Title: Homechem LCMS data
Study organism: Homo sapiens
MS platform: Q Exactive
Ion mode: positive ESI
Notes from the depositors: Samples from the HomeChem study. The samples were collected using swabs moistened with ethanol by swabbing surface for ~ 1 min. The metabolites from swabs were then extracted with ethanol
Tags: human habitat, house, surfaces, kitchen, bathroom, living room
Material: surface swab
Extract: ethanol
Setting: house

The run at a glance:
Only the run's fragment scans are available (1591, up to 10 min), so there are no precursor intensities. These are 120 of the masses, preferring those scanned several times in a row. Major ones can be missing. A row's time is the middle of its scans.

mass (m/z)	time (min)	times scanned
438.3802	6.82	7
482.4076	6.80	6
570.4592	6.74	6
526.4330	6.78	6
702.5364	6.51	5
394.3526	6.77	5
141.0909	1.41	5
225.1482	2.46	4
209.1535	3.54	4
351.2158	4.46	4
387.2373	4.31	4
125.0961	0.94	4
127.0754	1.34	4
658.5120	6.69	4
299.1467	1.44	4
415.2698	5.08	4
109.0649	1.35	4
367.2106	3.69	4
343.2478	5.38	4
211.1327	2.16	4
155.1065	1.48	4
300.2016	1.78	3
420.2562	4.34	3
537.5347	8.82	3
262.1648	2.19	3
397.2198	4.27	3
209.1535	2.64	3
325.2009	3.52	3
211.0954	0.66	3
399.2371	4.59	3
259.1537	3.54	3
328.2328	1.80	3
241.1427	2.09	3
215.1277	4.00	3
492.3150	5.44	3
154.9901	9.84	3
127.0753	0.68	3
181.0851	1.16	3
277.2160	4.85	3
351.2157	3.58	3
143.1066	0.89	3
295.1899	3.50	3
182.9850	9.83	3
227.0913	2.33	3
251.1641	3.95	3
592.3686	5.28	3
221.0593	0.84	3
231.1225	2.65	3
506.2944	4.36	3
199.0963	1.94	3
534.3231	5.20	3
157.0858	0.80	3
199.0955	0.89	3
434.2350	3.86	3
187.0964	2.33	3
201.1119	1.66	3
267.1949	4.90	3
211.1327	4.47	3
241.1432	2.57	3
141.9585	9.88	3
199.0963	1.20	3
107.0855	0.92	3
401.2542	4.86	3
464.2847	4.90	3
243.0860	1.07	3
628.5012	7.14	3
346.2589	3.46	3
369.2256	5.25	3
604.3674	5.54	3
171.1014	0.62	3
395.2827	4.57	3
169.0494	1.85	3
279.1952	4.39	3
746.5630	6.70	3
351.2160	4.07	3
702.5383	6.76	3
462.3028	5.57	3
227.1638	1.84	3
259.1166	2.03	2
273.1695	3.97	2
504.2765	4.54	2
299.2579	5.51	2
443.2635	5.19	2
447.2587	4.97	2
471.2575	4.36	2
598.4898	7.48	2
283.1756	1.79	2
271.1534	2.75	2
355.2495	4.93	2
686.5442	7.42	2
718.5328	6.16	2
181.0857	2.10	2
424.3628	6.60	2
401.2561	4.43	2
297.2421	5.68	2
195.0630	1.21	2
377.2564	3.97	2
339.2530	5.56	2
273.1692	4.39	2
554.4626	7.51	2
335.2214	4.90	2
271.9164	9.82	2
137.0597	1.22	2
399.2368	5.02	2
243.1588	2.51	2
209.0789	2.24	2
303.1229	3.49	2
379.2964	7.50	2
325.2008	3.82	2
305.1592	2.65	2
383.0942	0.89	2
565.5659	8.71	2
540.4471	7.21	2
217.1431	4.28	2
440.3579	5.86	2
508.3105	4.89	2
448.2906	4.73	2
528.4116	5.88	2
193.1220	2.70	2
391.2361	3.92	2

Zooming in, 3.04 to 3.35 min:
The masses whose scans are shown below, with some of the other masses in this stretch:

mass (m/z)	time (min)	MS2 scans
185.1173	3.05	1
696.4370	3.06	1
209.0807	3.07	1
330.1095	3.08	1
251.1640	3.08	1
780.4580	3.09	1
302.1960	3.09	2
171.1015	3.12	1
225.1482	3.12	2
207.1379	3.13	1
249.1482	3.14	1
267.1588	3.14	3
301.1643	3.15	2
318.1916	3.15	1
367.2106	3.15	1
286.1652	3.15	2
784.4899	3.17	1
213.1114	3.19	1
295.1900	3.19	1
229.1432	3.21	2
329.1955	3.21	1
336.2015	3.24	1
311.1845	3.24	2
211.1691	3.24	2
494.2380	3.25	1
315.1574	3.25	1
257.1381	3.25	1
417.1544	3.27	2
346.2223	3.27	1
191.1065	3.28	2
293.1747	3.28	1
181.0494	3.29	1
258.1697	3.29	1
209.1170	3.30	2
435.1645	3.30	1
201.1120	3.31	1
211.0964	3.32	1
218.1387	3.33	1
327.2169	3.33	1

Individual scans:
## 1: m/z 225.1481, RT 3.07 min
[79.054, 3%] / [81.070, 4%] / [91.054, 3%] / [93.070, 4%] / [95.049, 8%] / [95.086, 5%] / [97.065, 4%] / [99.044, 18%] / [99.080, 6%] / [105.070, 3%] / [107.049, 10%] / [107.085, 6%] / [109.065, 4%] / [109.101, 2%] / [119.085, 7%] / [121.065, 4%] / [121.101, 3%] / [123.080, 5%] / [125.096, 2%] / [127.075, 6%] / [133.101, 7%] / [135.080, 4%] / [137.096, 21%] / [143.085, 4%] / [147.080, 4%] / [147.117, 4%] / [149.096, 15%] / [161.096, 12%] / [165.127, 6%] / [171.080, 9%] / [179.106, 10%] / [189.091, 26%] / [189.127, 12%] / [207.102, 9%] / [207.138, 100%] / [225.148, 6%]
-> Ion C13H21O3+, likely [M+H]+ of C13H20O3; structure open. Confidence 0.93.
Fragment ions:
- 81.070: C6H9+
- 93.070: C7H9+
- 95.049: C6H7O+
- 95.086: C7H11+
- 99.044: C5H7O2+
- 99.080: C6H11O+
- 107.049: C7H7O+
- 107.085: C8H11+
- 119.085: C9H11+
- 121.065: C8H9O+
- 127.075: C7H11O2+ (loss of C6H10O)
- 133.101: C10H13+ (loss of C3H8O3)
- 137.096: C9H13O+ (loss of C4H8O2)
- 147.080: C10H11O+
- 147.117: C11H15+ (loss of C2H6O3)
- 149.096: C10H13O+ (loss of C3H8O2)
- 161.096: C11H13O+
- 165.127: C11H17O+ (loss of C2H4O2)
- 179.106: C11H15O2+ (loss of C2H6O)
- 189.127: C13H17O+ (loss of 2 H2O)
- 207.138: C13H19O2+ (loss of H2O)
- 225.148: precursor

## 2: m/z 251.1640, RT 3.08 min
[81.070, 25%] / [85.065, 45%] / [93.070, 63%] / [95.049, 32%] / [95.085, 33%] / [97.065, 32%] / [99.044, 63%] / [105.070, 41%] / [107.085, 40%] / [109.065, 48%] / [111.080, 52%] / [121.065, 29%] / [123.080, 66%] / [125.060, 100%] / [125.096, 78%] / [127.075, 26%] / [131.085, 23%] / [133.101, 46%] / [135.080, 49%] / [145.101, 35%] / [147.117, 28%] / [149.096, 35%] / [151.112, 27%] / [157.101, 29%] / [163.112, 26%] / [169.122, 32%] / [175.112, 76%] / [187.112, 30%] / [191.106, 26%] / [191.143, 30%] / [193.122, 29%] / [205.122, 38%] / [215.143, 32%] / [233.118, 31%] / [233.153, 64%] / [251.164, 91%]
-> Composition C15H23O3+; not identified further. Confidence 1.00.
Fragment ions:
- 81.070: C6H9+
- 85.065: C5H9O+
- 93.070: C7H9+
- 95.049: C6H7O+
- 95.085: C7H11+
- 97.065: C6H9O+
- 99.044: C5H7O2+
- 105.070: C8H9+
- 107.085: C8H11+
- 109.065: C7H9O+
- 111.080: C7H11O+
- 121.065: C8H9O+
- 125.060: C7H9O2+
- 127.075: C7H11O2+
- 131.085: C10H11+
- 133.101: C10H13+
- 145.101: C11H13+
- 147.117: C11H15+
- 149.096: C10H13O+
- 151.112: C10H15O+
- 157.101: C12H13+
- 163.112: C11H15O+ (loss of C4H8O2)
- 169.122: C10H17O2+ (loss of C5H6O)
- 175.112: C12H15O+ (loss of C3H8O2)
- 187.112: C13H15O+
- 191.106: C12H15O2+ (loss of C3H8O)
- 191.143: C13H19O+ (loss of C2H4O2)
- 193.122: C12H17O2+ (loss of C3H6O)
- 205.122: C13H17O2+ (loss of C2H6O)
- 215.143: C15H19O+ (loss of 2 H2O)
- 233.153: C15H21O2+ (loss of H2O)
- 251.164: precursor

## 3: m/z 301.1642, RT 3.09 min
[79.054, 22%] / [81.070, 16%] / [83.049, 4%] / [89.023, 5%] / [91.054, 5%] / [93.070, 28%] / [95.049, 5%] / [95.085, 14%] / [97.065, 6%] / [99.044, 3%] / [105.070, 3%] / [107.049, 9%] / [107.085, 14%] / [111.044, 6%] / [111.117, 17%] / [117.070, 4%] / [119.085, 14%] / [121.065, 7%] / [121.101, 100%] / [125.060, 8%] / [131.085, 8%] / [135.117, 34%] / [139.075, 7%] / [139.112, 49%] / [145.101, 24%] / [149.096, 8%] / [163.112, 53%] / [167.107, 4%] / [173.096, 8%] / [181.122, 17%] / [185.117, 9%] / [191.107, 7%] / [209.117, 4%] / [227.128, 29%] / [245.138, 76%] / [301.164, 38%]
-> Composition C15H25O6+; not identified further. Confidence 0.99.
Fragment ions:
- 79.054: C6H7+
- 81.070: C6H9+
- 83.049: C5H7O+
- 89.023: C3H5O3+
- 91.054: C7H7+
- 93.070: C7H9+
- 95.049: C6H7O+
- 95.085: C7H11+
- 97.065: C6H9O+
- 107.049: C7H7O+
- 107.085: C8H11+
- 111.044: C6H7O2+
- 111.117: C8H15+
- 119.085: C9H11+
- 121.065: C8H9O+
- 121.101: C9H13+
- 125.060: C7H9O2+
- 131.085: C10H11+
- 135.117: C10H15+
- 139.075: C8H11O2+
- 139.112: C9H15O+
- 145.101: C11H13+
- 149.096: C10H13O+
- 163.112: C11H15O+
- 173.096: C12H13O+
- 181.122: C11H17O2+
- 185.117: C10H17O3+
- 191.107: C12H15O2+
- 227.128: C12H19O4+ (loss of C3H6O2)
- 245.138: C12H21O5+ (loss of C3H4O)
- 301.164: precursor

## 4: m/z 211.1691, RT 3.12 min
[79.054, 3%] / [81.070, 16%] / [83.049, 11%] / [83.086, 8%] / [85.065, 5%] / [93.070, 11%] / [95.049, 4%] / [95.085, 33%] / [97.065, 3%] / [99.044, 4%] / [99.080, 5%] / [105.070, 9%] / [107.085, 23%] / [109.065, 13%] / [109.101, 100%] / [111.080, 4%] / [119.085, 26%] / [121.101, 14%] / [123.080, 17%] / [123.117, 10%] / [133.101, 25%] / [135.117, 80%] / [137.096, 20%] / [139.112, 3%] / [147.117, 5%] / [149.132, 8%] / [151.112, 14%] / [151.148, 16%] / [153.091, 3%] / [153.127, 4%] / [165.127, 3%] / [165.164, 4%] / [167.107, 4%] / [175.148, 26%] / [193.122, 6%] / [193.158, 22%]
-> Composition C13H23O2+; not identified further. Confidence 1.00.
Fragment ions:
- 81.070: C6H9+
- 83.049: C5H7O+
- 83.086: C6H11+
- 85.065: C5H9O+
- 93.070: C7H9+
- 95.049: C6H7O+
- 95.085: C7H11+
- 99.044: C5H7O2+
- 99.080: C6H11O+
- 105.070: C8H9+
- 107.085: C8H11+
- 109.065: C7H9O+
- 109.101: C8H13+
- 111.080: C7H11O+
- 121.101: C9H13+ (loss of C4H10O2)
- 123.117: C9H15+ (loss of C4H8O2)
- 133.101: C10H13+
- 135.117: C10H15+ (loss of C3H8O2)
- 137.096: C9H13O+ (loss of C4H10O)
- 147.117: C11H15+
- 149.132: C11H17+ (loss of C2H6O2)
- 151.112: C10H15O+ (loss of C3H8O)
- 151.148: C11H19+ (loss of C2H4O2)
- 175.148: C13H19+ (loss of 2 H2O)
- 193.158: C13H21O+ (loss of H2O)

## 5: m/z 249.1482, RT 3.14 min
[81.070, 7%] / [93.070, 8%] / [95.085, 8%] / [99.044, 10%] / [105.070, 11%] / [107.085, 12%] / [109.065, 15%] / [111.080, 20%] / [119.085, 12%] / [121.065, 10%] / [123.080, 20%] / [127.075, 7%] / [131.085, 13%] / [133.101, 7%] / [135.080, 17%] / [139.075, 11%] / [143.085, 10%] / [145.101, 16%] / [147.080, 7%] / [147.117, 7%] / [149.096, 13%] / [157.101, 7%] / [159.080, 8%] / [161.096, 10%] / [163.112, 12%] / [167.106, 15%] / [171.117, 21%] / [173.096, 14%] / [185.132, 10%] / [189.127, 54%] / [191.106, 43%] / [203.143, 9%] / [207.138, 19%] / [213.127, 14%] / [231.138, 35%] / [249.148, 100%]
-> Composition C15H21O3+; not identified further. Confidence 1.00.
Fragment ions:
- 81.070: C6H9+
- 93.070: C7H9+
- 95.085: C7H11+
- 99.044: C5H7O2+
- 105.070: C8H9+
- 107.085: C8H11+
- 109.065: C7H9O+
- 111.080: C7H11O+
- 119.085: C9H11+
- 121.065: C8H9O+
- 127.075: C7H11O2+
- 131.085: C10H11+
- 133.101: C10H13+
- 139.075: C8H11O2+
- 143.085: C11H11+
- 145.101: C11H13+
- 147.080: C10H11O+
- 147.117: C11H15+
- 149.096: C10H13O+
- 157.101: C12H13+ (loss of C3H8O3)
- 159.080: C11H11O+ (loss of C4H10O2)
- 161.096: C11H13O+ (loss of C4H8O2)
- 163.112: C11H15O+ (loss of C4H6O2)
- 167.106: C10H15O2+ (loss of C5H6O)
- 171.117: C13H15+ (loss of C2H6O3)
- 173.096: C12H13O+ (loss of C3H8O2)
- 185.132: C14H17+ (loss of CH2O2 + H2O)
- 189.127: C13H17O+ (loss of C2H4O2)
- 191.106: C12H15O2+ (loss of C3H6O)
- 203.143: C14H19O+ (loss of CH2O2)
- 207.138: C13H19O2+ (loss of C2H2O)
- 213.127: C15H17O+ (loss of 2 H2O)
- 231.138: C15H19O2+ (loss of H2O)
- 249.148: precursor

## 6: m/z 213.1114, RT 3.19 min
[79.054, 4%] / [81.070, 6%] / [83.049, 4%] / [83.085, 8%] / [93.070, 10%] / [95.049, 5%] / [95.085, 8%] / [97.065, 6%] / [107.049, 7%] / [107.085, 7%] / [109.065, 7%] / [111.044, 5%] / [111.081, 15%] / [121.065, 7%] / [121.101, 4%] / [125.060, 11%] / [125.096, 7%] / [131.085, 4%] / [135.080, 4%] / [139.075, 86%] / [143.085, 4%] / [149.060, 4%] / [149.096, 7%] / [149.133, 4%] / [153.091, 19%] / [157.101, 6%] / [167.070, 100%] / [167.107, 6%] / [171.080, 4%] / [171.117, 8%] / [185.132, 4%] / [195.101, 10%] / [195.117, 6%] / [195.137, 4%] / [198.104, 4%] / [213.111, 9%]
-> Composition C11H17O4+; not identified further. Confidence 0.99.
Fragment ions:
- 79.054: C6H7+
- 81.070: C6H9+
- 83.085: C6H11+
- 93.070: C7H9+
- 95.049: C6H7O+
- 95.085: C7H11+
- 97.065: C6H9O+
- 107.049: C7H7O+
- 107.085: C8H11+
- 109.065: C7H9O+
- 111.044: C6H7O2+
- 111.081: C7H11O+
- 121.065: C8H9O+ (loss of C3H8O3)
- 121.101: C9H13+ (loss of C2H4O4)
- 125.060: C7H9O2+ (loss of C4H8O2)
- 139.075: C8H11O2+ (loss of C3H6O2)
- 149.096: C10H13O+ (loss of CH2O2 + H2O)
- 153.091: C9H13O2+ (loss of C2H4O2)
- 167.070: C9H11O3+ (loss of C2H6O)
- 167.107: C10H15O2+ (loss of CH2O2)
- 195.101: C11H15O3+ (loss of H2O)
- 213.111: precursor

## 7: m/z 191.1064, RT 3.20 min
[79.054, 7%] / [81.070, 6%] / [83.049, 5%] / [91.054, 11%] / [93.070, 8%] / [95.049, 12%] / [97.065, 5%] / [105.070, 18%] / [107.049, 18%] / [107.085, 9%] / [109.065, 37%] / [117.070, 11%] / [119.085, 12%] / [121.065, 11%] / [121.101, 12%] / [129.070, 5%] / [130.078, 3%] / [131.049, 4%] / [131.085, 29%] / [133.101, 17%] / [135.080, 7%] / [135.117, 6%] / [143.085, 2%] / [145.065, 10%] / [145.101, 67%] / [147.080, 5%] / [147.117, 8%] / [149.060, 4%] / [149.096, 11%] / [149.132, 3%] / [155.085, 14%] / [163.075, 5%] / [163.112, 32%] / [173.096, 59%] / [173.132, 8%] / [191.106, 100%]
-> Composition C12H15O2+; not identified further. Confidence 1.00.
Fragment ions:
- 79.054: C6H7+
- 81.070: C6H9+
- 83.049: C5H7O+
- 91.054: C7H7+
- 93.070: C7H9+ (loss of C5H6O2)
- 95.049: C6H7O+ (loss of C6H8O)
- 97.065: C6H9O+ (loss of C6H6O)
- 105.070: C8H9+ (loss of C4H6O2)
- 107.049: C7H7O+ (loss of C5H8O)
- 107.085: C8H11+ (loss of C4H4O2)
- 109.065: C7H9O+ (loss of C5H6O)
- 117.070: C9H9+ (loss of C3H6O2)
- 119.085: C9H11+ (loss of C3H4O2)
- 121.065: C8H9O+ (loss of C4H6O)
- 121.101: C9H13+ (loss of C3H2O2)
- 129.070: C10H9+ (loss of C2H6O2)
- 131.049: C9H7O+ (loss of C3H8O)
- 131.085: C10H11+ (loss of C2H4O2)
- 133.101: C10H13+ (loss of C2H2O2)
- 135.117: C10H15+ (loss of C2O2)
- 145.065: C10H9O+ (loss of C2H6O)
- 145.101: C11H13+ (loss of CH2O2)
- 147.080: C10H11O+ (loss of C2H4O)
- 147.117: C11H15+ (loss of CO2)
- 149.060: C9H9O2+ (loss of C3H6)
- 149.096: C10H13O+ (loss of C2H2O)
- 155.085: C12H11+ (loss of 2 H2O)
- 163.075: C10H11O2+ (loss of C2H4)
- 163.112: C11H15O+ (loss of CO)
- 173.096: C12H13O+ (loss of H2O)
- 191.106: precursor

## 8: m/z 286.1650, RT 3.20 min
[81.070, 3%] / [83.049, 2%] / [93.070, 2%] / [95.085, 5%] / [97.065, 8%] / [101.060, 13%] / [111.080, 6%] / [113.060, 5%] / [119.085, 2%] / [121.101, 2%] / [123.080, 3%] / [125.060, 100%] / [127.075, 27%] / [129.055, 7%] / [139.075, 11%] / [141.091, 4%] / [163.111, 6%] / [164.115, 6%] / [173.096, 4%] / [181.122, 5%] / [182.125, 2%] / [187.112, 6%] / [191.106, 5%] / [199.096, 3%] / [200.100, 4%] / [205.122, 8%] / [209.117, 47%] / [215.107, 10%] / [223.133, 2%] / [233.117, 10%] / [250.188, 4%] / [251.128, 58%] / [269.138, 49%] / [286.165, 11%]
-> Ion C14H24NO5+, likely [M+NH4]+ of C14H20O5; structure open. Confidence 0.99.
Fragment ions:
- 95.085: C7H11+
- 97.065: C6H9O+
- 101.060: C5H9O2+
- 111.080: C7H11O+
- 113.060: C6H9O2+
- 125.060: C7H9O2+
- 127.075: C7H11O2+
- 129.055: C6H9O3+
- 139.075: C8H11O2+
- 163.111: C11H15O+
- 181.122: C11H17O2+
- 187.112: C13H15O+
- 191.106: C12H15O2+
- 205.122: C13H17O2+
- 209.117: C12H17O3+ (loss of C2H7NO2)
- 215.107: C14H15O2+
- 233.117: C14H17O3+ (loss of 2 H2O + NH3)
- 251.128: C14H19O4+ (loss of H2O + NH3)
- 269.138: C14H21O5+ (loss of NH3)
- 286.165: precursor
Chance of each structure for C14H20O5 [M+NH4]+:
- 0.47 CC1(C2CCC(C3(C)CCC(=O)O3)O2)CCC(=O)O1
- 0.53 none of these

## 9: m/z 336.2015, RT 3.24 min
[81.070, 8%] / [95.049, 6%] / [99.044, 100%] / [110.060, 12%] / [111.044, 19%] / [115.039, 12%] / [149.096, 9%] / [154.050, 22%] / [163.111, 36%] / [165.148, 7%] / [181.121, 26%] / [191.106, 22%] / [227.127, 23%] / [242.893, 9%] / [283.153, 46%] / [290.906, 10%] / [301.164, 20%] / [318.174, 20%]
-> Composition C15H30NO7+; not identified further. Confidence 0.98.
Fragment ions:
- 81.070: C6H9+
- 95.049: C6H7O+
- 99.044: C5H7O2+
- 111.044: C6H7O2+
- 115.039: C5H7O3+
- 149.096: C10H13O+
- 154.050: C7H8NO3+
- 163.111: C11H15O+
- 181.121: C11H17O2+
- 191.106: C12H15O2+
- 227.127: C12H19O4+
- 301.164: C15H25O6+ (loss of H2O + NH3)

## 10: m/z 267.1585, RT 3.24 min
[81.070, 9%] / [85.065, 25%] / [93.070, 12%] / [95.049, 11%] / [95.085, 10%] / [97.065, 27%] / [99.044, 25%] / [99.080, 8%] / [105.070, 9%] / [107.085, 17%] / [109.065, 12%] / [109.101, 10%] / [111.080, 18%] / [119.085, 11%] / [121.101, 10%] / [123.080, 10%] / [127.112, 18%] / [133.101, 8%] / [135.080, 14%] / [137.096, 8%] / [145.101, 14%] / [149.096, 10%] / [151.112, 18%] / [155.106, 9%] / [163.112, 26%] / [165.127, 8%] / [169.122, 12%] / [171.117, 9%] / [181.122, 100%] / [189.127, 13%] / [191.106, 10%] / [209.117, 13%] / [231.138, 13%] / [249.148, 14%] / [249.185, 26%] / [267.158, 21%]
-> Composition C15H23O4+; not identified further. Confidence 1.00.
Fragment ions:
- 81.070: C6H9+
- 85.065: C5H9O+
- 93.070: C7H9+
- 95.049: C6H7O+
- 95.085: C7H11+
- 97.065: C6H9O+
- 99.044: C5H7O2+
- 99.080: C6H11O+
- 105.070: C8H9+
- 107.085: C8H11+
- 109.065: C7H9O+
- 109.101: C8H13+
- 111.080: C7H11O+
- 119.085: C9H11+
- 121.101: C9H13+
- 127.112: C8H15O+
- 133.101: C10H13+
- 137.096: C9H13O+
- 145.101: C11H13+
- 149.096: C10H13O+
- 151.112: C10H15O+
- 155.106: C9H15O2+
- 163.112: C11H15O+
- 165.127: C11H17O+
- 169.122: C10H17O2+ (loss of C5H6O2)
- 171.117: C13H15+
- 181.122: C11H17O2+ (loss of C4H6O2)
- 189.127: C13H17O+ (loss of C2H6O3)
- 191.106: C12H15O2+ (loss of C3H8O2)
- 209.117: C12H17O3+ (loss of C3H6O)
- 231.138: C15H19O2+ (loss of 2 H2O)
- 249.148: C15H21O3+ (loss of H2O)
- 267.158: precursor

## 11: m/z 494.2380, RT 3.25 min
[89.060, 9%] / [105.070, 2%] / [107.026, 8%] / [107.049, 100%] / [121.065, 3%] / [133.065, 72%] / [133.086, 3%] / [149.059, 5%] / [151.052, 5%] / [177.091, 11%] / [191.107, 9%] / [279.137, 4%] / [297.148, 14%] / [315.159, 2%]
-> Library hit: 1,7-bis(4-hydroxyphenyl)-5-[(2R,3R,4S,5S,6R)-3,4,5-trihydroxy-6-(hydroxymethyl)oxan-2-yl]oxyheptan-3-one; C25H32O9; [M+NH4]+; O=C(CCc1ccc(O)cc1)CC(CCc1ccc(O)cc1)OC1OC(CO)C(O)C(O)C1O. No standard was run, so an isomer is possible.
Fragment ions:
- 105.070: C8H9+
- 107.049: C7H7O+
- 121.065: C8H9O+
- 133.065: C9H9O+
- 149.059: C9H9O2+
- 177.091: C11H13O2+
- 191.107: C12H15O2+
- 297.148: C19H21O3+
- 315.159: C19H23O4+

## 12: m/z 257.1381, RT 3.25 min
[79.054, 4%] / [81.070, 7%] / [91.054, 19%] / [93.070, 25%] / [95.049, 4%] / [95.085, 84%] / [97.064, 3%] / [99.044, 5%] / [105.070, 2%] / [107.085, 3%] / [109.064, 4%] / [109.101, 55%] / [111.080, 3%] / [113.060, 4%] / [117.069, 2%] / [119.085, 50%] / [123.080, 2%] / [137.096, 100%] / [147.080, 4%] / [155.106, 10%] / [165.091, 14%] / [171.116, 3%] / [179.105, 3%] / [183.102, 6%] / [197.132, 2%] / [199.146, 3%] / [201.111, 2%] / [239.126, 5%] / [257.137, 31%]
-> Composition C13H21O5+; not identified further. Confidence 0.96.
Fragment ions:
- 79.054: C6H7+
- 81.070: C6H9+
- 91.054: C7H7+
- 93.070: C7H9+
- 95.049: C6H7O+
- 95.085: C7H11+
- 99.044: C5H7O2+
- 109.101: C8H13+
- 113.060: C6H9O2+
- 119.085: C9H11+
- 137.096: C9H13O+
- 147.080: C10H11O+
- 155.106: C9H15O2+
- 165.091: C10H13O2+ (loss of C3H8O3)
- 183.102: C10H15O3+ (loss of C3H6O2)
- 257.137: precursor

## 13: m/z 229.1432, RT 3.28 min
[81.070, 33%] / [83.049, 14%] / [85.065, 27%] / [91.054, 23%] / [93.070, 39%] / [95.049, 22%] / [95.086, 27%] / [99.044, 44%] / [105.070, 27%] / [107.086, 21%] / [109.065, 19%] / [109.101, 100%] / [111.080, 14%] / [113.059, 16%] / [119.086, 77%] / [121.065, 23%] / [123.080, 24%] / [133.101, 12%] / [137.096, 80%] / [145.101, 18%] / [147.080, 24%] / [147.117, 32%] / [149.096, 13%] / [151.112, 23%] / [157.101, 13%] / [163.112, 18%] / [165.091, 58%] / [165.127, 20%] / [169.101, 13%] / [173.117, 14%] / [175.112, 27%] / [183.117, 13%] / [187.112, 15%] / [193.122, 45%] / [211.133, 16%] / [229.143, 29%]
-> Ion C12H21O4+, likely [M+H]+ of C12H20O4; structure open. Confidence 0.92.
Fragment ions:
- 81.070: C6H9+
- 83.049: C5H7O+
- 85.065: C5H9O+
- 91.054: C7H7+
- 93.070: C7H9+
- 95.049: C6H7O+
- 95.086: C7H11+
- 99.044: C5H7O2+
- 105.070: C8H9+
- 107.086: C8H11+
- 109.065: C7H9O+
- 109.101: C8H13+
- 111.080: C7H11O+
- 113.059: C6H9O2+
- 119.086: C9H11+
- 121.065: C8H9O+
- 133.101: C10H13+
- 137.096: C9H13O+ (loss of C3H8O3)
- 145.101: C11H13+
- 147.080: C10H11O+
- 147.117: C11H15+
- 149.096: C10H13O+
- 151.112: C10H15O+ (loss of C2H6O3)
- 157.101: C12H13+
- 163.112: C11H15O+
- 165.091: C10H13O2+
- 165.127: C11H17O+ (loss of CH2O2 + H2O)
- 173.117: C9H17O3+ (loss of C3H4O)
- 175.112: C12H15O+ (loss of 3 H2O)
- 193.122: C12H17O2+ (loss of 2 H2O)
- 211.133: C12H19O3+ (loss of H2O)
- 229.143: precursor

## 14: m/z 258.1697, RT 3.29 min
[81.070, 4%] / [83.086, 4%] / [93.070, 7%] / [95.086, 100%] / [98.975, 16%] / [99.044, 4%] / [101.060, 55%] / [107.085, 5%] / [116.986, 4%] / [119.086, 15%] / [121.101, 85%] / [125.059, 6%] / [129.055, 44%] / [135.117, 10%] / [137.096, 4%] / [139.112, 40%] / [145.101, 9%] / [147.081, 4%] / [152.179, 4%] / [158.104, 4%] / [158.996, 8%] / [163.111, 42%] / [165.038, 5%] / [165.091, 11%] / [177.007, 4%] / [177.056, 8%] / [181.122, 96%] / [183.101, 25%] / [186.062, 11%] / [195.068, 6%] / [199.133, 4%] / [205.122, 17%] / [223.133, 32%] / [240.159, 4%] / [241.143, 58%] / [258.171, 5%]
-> Composition C13H24NO4+; not identified further. Confidence 1.00.
Fragment ions:
- 81.070: C6H9+
- 83.086: C6H11+
- 93.070: C7H9+
- 95.086: C7H11+
- 101.060: C5H9O2+
- 107.085: C8H11+
- 119.086: C9H11+
- 121.101: C9H13+
- 125.059: C7H9O2+
- 129.055: C6H9O3+
- 135.117: C10H15+
- 137.096: C9H13O+
- 139.112: C9H15O+
- 145.101: C11H13+
- 163.111: C11H15O+
- 165.091: C10H13O2+
- 181.122: C11H17O2+ (loss of C2H7NO2)
- 183.101: C10H15O3+ (loss of C3H9NO)
- 205.122: C13H17O2+ (loss of 2 H2O + NH3)
- 223.133: C13H19O3+ (loss of H2O + NH3)
- 240.159: C13H22NO3+ (loss of H2O)
- 241.143: C13H21O4+ (loss of NH3)
- 258.171: precursor

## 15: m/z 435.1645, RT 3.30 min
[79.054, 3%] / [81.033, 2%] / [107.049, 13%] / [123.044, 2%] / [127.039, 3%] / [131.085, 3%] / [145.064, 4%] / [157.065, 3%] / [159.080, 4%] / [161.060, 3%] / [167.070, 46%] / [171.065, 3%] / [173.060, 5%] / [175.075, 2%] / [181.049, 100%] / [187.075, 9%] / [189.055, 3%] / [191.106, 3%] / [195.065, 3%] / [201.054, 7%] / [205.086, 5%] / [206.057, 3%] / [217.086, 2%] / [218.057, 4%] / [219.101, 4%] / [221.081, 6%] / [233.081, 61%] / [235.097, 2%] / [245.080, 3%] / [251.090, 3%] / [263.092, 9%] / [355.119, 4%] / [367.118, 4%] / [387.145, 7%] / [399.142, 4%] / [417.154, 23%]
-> Ion C22H27O9+, likely [M+H]+ of C22H26O9; structure open. Confidence 0.98. Likely class: Furanoid lignans.
Fragment ions:
- 107.049: C7H7O+
- 145.064: C10H9O+
- 167.070: C9H11O3+
- 173.060: C11H9O2+
- 181.049: C9H9O4+
- 187.075: C12H11O2+
- 201.054: C12H9O3+
- 205.086: C12H13O3+
- 221.081: C12H13O4+
- 233.081: C13H13O4+
- 263.092: C14H15O5+
- 367.118: C21H19O6+
- 387.145: C21H23O7+ (loss of CH4O2)
- 417.154: C22H25O8+ (loss of H2O)
Chance of each structure for C22H26O9 [M+H]+:
- 0.45 Ciwujiatone, COc1cc(C(=O)C2COC(c3cc(OC)c(O)c(OC)c3)C2CO)cc(OC)c1O
- 0.03 COc1cc(C2OCC3C2COC3(O)c2cc(OC)c(O)c(OC)c2)cc(OC)c1O (in silico)
- 0.52 none of these

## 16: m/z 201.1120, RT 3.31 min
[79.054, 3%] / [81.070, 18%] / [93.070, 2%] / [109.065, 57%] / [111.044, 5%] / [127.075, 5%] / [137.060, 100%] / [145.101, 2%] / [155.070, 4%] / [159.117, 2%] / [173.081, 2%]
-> Composition C10H17O4+; not identified further. Confidence 1.00.
Fragment ions:
- 81.070: C6H9+
- 109.065: C7H9O+ (loss of C3H8O3)
- 111.044: C6H7O2+ (loss of C4H10O2)
- 127.075: C7H11O2+ (loss of C3H6O2)
- 137.060: C8H9O2+
- 155.070: C8H11O3+ (loss of C2H6O)

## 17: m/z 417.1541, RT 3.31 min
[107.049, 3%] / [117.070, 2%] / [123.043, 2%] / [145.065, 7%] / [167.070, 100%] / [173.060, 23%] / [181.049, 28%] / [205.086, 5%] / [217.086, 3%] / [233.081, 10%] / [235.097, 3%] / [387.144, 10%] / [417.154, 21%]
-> Elutes with scan 15, and the two masses fit one molecule, C22H26O9, as [M+H]+ there and [M+H-H2O]+ here. The ion is then C22H25O8+.
Fragment ions:
- 145.065: C10H9O+
- 167.070: C9H11O3+
- 173.060: C11H9O2+
- 181.049: C9H9O4+
- 205.086: C12H13O3+
- 233.081: C13H13O4+
- 387.144: C21H23O7+ (loss of CH2O)
- 417.154: precursor

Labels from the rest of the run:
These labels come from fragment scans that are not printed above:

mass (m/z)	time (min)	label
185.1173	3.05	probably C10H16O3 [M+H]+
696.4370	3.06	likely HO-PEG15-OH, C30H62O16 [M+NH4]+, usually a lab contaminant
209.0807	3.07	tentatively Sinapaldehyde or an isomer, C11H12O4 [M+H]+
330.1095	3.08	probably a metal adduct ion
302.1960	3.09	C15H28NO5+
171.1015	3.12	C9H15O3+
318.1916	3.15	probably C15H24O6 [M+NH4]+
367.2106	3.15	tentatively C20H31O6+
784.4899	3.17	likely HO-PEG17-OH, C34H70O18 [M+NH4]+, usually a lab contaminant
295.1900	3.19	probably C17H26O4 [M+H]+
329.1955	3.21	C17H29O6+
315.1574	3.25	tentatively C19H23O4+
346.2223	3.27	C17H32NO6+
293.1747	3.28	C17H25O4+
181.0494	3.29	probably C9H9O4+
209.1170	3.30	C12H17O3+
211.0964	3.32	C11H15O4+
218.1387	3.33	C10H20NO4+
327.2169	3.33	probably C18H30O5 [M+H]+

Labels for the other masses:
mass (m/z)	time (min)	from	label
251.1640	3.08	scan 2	C15H23O3+
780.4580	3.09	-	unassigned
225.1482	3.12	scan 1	probably C13H20O3 [M+H]+
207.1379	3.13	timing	probably [M+H-H2O]+ of the molecule that gives 225.1482 (C13H20O3)
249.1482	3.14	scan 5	C15H21O3+
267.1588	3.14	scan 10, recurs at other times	C15H23O4+ (perhaps background, or a peak's tail)
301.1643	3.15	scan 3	C15H25O6+
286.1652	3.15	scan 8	probably C14H20O5 [M+NH4]+
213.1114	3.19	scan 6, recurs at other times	C11H17O4+ (perhaps background, or a peak's tail)
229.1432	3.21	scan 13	probably C12H20O4 [M+H]+
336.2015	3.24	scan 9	C15H30NO7+
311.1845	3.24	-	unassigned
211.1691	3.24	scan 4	C13H23O2+
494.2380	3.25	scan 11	putatively 1,7-bis(4-hydroxyphenyl)-5-[(2R,3R,4S,5S,6R)-3,4,5-trihydroxy-6-(hydroxymethyl)oxan-2-yl]oxyheptan-3-one or an isomer, C25H32O9 [M+NH4]+
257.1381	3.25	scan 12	C13H21O5+
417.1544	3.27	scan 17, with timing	probably [M+H-H2O]+ of the molecule that gives 435.1645 (C22H26O9)
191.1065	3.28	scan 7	C12H15O2+
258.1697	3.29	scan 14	C13H24NO4+
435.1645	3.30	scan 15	probably C22H26O9 [M+H]+
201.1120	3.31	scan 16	C10H17O4+

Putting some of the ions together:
- At 3.12 min, 2 masses probably come from one molecule, C13H20O3: 225.1482 [M+H]+ and 207.1379 [M+H-H2O]+.
- At 3.30 min, 2 masses probably come from one molecule, C22H26O9: 435.1645 [M+H]+ and 417.1544 [M+H-H2O]+.